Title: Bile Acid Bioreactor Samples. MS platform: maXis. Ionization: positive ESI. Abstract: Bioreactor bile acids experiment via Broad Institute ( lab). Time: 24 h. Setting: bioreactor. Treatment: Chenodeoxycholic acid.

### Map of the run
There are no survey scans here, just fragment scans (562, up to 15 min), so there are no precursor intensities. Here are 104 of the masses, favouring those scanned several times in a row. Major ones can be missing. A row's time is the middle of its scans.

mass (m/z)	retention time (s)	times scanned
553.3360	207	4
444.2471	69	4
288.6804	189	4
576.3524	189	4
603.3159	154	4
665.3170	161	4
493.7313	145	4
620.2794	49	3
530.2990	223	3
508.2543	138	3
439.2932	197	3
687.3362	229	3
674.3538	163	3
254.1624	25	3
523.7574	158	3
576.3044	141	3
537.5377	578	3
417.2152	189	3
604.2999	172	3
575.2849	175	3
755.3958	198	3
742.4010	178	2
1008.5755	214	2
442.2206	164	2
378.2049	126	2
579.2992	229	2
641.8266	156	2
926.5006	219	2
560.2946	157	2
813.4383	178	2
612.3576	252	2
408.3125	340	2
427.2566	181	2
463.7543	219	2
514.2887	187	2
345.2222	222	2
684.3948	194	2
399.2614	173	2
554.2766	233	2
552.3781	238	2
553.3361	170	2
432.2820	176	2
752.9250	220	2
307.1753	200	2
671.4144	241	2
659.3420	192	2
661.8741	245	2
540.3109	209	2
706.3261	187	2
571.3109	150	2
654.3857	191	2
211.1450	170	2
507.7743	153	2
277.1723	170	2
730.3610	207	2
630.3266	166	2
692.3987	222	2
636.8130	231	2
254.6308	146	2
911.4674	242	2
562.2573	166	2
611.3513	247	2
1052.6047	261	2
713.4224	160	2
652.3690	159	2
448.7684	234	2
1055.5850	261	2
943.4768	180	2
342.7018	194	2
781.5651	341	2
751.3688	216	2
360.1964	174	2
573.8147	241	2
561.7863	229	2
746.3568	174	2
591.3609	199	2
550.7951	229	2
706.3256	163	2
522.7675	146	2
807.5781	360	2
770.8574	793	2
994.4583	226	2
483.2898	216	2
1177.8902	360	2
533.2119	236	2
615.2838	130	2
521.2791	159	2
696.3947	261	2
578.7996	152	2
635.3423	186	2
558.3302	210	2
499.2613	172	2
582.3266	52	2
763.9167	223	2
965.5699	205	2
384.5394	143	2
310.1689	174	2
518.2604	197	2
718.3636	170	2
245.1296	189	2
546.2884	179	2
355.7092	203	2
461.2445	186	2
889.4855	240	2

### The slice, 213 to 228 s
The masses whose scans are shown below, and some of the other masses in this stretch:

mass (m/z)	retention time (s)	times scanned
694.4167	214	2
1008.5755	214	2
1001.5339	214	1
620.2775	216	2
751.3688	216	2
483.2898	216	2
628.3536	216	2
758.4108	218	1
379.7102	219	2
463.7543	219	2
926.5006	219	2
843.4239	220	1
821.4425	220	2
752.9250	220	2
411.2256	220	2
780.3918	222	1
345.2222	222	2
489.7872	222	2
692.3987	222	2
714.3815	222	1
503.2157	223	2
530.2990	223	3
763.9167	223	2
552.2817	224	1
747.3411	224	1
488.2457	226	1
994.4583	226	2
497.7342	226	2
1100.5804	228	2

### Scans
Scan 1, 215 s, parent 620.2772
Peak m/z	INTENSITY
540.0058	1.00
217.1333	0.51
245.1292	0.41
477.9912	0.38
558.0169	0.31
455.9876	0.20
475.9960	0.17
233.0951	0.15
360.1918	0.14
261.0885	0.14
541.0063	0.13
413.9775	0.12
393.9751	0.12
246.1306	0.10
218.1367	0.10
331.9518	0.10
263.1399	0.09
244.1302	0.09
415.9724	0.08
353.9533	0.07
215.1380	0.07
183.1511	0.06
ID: C29H42N5O8S+; most likely C29H41N5O8S as [M+H]+. No structure assigned. Some main peaks are unassigned, so the spectrum may be mixed.

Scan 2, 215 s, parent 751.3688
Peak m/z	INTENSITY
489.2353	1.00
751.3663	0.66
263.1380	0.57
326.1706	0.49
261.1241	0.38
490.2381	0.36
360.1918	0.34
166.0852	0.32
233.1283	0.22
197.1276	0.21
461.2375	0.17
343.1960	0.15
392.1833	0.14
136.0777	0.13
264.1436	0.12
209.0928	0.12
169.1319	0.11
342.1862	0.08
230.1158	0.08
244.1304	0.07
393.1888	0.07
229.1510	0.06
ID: Likely CC(C)C(NC(=O)C1CCCN1C(=O)C(N)Cc1ccc(O)cc1)C(=O)NC(CCC(=O)O)C(=O)N1CCCC1C(=O)NC(Cc1ccccc1)C(=O)O or a close isomer (C38H50N6O10, [M+H]+). (p = 0.77). Class: Carboxylic acids and derivatives.
Peak assignments:
166.0852 C9H12NO2+
197.1276 C10H17N2O2+
209.0928 C10H13N2O3+
233.1283 C13H17N2O2+
263.1380 C14H19N2O3+
326.1706 C15H24N3O5+
751.3663 C38H51N6O10+ (precursor)

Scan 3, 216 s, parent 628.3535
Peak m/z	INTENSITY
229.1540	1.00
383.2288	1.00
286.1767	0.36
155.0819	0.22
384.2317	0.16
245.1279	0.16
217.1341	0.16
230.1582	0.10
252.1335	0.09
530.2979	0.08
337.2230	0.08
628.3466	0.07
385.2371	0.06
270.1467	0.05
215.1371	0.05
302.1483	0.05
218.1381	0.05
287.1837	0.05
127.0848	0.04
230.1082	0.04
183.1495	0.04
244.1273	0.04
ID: Tentatively Isoleucine, L-prolyl-phenylalanyl-prolylglycyl-prolyl-, CCC(C)C(NC(=O)C1CCCN1C(=O)CNC(=O)C1CCCN1C(=O)C(Cc1ccccc1)NC(=O)C1CCCN1)C(=O)O or a related isomer (C32H46N6O7, [M+H]+). What was isolated is the M+1 isotope of that ion. (p = 0.54)

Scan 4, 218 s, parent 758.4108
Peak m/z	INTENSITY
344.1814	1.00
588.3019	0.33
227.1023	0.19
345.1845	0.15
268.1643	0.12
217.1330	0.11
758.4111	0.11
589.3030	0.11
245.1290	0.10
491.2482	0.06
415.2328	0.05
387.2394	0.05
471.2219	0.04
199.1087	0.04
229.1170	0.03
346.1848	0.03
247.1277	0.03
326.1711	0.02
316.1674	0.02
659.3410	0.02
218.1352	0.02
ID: C37H56N7O10+; most likely C37H55N7O10 as [M+H]+. No structure assigned. (p = 0.88). Class: Carboxylic acids and derivatives.
Candidates for C37H55N7O10 [M+H]+, with the chance of each:
22% CC(NC(=O)C(N)C(C)C)C(=O)N1CCCC1C(=O)NC(Cc1ccccc1)C(=O)N1CCCC1C(=O)NC(CCC(=O)O)C(=O)NC(C(=O)O)C(C)C (in silico)
78% none of these
Peak assignments:
217.1330 C13H17N2O+
245.1290 C14H17N2O2+
758.4111 C37H56N7O10+ (precursor)

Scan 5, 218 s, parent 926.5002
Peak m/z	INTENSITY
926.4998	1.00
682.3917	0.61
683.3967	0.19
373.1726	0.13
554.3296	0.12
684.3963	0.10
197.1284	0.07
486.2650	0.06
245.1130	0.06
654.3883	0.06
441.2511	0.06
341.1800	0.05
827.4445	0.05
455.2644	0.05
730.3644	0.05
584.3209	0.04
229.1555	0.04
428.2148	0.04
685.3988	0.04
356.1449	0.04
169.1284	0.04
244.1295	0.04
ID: C45H68N9O12+; most likely C45H67N9O12 as [M+H]+. No structure assigned. This scan alone may not settle the call. (p = 0.74).
Peak assignments:
197.1284 C10H17N2O2+
229.1555 C11H21N2O3+
926.4998 C45H68N9O12+ (precursor)

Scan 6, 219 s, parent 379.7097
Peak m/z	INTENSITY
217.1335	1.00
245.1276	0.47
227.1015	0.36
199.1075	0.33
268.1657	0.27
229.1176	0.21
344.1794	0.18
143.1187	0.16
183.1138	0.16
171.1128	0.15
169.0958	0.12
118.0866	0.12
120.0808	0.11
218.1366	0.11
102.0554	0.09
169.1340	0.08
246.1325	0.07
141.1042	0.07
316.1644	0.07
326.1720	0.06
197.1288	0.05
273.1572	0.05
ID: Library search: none. Formula: undetermined. Fragments with one fitting formula: 118.0866 C5H12NO2+, 102.0554 C4H8NO2+.

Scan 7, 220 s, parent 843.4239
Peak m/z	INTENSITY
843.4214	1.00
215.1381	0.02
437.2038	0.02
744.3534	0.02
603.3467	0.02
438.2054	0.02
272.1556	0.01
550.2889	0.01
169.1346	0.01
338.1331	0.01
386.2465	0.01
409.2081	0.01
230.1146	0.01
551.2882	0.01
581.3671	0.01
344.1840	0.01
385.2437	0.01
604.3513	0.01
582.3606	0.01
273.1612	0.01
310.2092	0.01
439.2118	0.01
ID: C38H60N8NaO12+; most likely C38H60N8O12 as [M+Na]+. No structure assigned. This ion alone may not settle the call. (p = 0.87).
Peak assignments:
169.1346 C9H17N2O+
843.4214 C38H60N8NaO12+ (precursor)

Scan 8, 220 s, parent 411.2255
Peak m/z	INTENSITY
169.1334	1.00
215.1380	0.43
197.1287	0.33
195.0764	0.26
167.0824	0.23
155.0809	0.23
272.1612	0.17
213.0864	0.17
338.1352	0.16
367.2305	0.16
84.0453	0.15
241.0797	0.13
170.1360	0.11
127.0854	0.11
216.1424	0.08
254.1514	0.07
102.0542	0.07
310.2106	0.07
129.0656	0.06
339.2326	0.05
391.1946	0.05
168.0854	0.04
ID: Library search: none. Tentative formulas, best first: C24H31N2O4+ 0.09. Fragments with one fitting formula: 102.0542 C4H8NO2+, 84.0453 C4H6NO+. Commonly read as 84.0453 (glutamate or glutamine fragment), though other structures fit.

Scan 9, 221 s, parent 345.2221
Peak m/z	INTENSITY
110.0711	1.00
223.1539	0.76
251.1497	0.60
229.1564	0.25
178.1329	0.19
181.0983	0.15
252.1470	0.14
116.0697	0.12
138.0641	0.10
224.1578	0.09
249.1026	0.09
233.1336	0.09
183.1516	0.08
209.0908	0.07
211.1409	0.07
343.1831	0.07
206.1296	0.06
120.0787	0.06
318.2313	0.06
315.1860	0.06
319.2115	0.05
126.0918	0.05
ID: Reads as magnesium adduct ion (MgC13H34N2O5Na+). (p = 0.51)

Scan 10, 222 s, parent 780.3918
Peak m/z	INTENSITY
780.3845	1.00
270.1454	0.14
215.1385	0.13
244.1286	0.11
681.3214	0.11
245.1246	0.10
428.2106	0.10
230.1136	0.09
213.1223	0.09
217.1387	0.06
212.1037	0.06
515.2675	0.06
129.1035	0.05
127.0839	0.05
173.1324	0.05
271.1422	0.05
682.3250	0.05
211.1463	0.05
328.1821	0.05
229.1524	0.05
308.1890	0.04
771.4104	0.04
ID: Appears at about the same time as scan 4, and together they fit one molecule, C37H55N7O10, as [M+H]+ there and [M+Na]+ here. So this ion is probably C37H55N7NaO10+.
Peak assignments:
127.0839 C4H12N2NaO+
129.1035 C6H13N2O+
173.1324 C13H17+
780.3845 C37H55N7NaO10+ (precursor)

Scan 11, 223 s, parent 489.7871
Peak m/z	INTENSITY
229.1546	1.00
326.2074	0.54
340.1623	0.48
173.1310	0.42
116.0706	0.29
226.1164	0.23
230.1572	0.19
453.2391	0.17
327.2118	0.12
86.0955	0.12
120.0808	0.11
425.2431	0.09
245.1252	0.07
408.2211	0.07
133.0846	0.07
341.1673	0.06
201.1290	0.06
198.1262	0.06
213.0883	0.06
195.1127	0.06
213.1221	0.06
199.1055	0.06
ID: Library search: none. Formula: undetermined. Fragments with one fitting formula: 116.0706 C5H10NO2+, 86.0955 C5H12N+.

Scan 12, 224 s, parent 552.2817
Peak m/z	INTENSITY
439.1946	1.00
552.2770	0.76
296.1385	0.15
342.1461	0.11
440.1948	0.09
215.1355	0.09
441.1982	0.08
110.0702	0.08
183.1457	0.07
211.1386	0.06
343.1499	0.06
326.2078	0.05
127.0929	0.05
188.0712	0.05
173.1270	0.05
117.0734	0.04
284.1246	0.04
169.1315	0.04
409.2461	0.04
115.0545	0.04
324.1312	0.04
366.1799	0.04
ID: C27H39N5NaO6+; most likely C27H39N5O6 as [M+Na]+. No structure assigned. This scan alone may not settle the call. (p = 0.89).
Candidates for C27H39N5O6 [M+Na]+, with the chance of each:
39% CCC(C)C(NC(=O)C1CCCN1C(=O)C(Cc1ccccc1)NC(=O)C1CCCN1C(=O)CN)C(=O)O
9% CC(C)CC(NC(=O)C1CCCN1C(=O)C(Cc1ccccc1)NC(=O)C1CCCN1C(=O)CN)C(=O)O
52% none of these
Peak assignments:
183.1457 C8H20N2NaO+
188.0712 C11H10NO2+
211.1386 C6H19N4O4+
215.1355 C8H20N2NaO3+
552.2770 C27H39N5NaO6+ (precursor)

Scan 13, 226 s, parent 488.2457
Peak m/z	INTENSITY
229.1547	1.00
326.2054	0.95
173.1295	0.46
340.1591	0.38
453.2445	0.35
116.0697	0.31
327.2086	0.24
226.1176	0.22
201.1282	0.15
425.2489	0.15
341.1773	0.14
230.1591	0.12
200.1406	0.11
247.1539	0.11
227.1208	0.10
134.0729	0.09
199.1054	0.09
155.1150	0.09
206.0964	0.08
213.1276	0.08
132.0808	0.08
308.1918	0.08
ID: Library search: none. Formula: undetermined. Fragments with one fitting formula: 116.0697 C5H10NO2+.

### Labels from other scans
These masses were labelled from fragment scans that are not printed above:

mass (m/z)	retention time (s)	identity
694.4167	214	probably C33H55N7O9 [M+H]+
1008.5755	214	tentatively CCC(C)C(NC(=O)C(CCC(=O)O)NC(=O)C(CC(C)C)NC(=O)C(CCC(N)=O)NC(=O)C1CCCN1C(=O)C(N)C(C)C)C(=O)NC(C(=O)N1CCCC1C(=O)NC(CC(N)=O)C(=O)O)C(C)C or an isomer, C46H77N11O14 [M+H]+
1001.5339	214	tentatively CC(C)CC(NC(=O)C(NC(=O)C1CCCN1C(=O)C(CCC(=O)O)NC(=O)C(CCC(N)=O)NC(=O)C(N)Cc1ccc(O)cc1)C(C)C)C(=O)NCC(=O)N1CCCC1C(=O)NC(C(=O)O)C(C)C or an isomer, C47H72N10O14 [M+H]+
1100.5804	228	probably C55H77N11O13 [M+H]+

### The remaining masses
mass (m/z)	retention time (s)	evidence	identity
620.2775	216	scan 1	probably C29H41N5O8S [M+H]+ (the spectrum may be mixed)
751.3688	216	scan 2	likely CC(C)C(NC(=O)C1CCCN1C(=O)C(N)Cc1ccc(O)cc1)C(=O)NC(CCC(=O)O)C(=O)N1CCCC1C(=O)NC(Cc1ccccc1)C(=O)O or an isomer, C38H50N6O10 [M+H]+
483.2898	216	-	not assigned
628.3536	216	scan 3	perhaps an isotope peak of C32H47N6O7+
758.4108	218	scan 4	probably C37H55N7O10 [M+H]+
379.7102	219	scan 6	not assigned
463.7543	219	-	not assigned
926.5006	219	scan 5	probably C45H67N9O12 [M+H]+
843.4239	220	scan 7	probably C38H60N8O12 [M+Na]+
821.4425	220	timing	probably [M+H]+ of the molecule that gives 843.4239 (C38H60N8O12)
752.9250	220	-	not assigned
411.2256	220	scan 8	not assigned
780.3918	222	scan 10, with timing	probably [M+Na]+ of the molecule that gives 758.4108 (C37H55N7O10)
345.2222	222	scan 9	probably a magnesium adduct ion
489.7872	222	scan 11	not assigned
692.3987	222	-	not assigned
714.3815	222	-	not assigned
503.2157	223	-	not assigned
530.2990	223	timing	probably [M+H]+ of the molecule that gives 552.2817 (C27H39N5O6)
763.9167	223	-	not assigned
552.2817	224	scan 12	probably C27H39N5O6 [M+Na]+
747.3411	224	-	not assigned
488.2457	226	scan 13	not assigned
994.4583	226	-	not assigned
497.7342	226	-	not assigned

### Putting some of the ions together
- At 218 s, 2 masses probably come from one molecule, C37H55N7O10: 758.4108 [M+H]+ and 780.3918 [M+Na]+.
- At 220 s, 2 masses probably come from one molecule, C38H60N8O12: 843.4239 [M+Na]+ and 821.4425 [M+H]+.
- At 224 s, 2 masses probably come from one molecule, C27H39N5O6: 552.2817 [M+Na]+ and 530.2990 [M+H]+.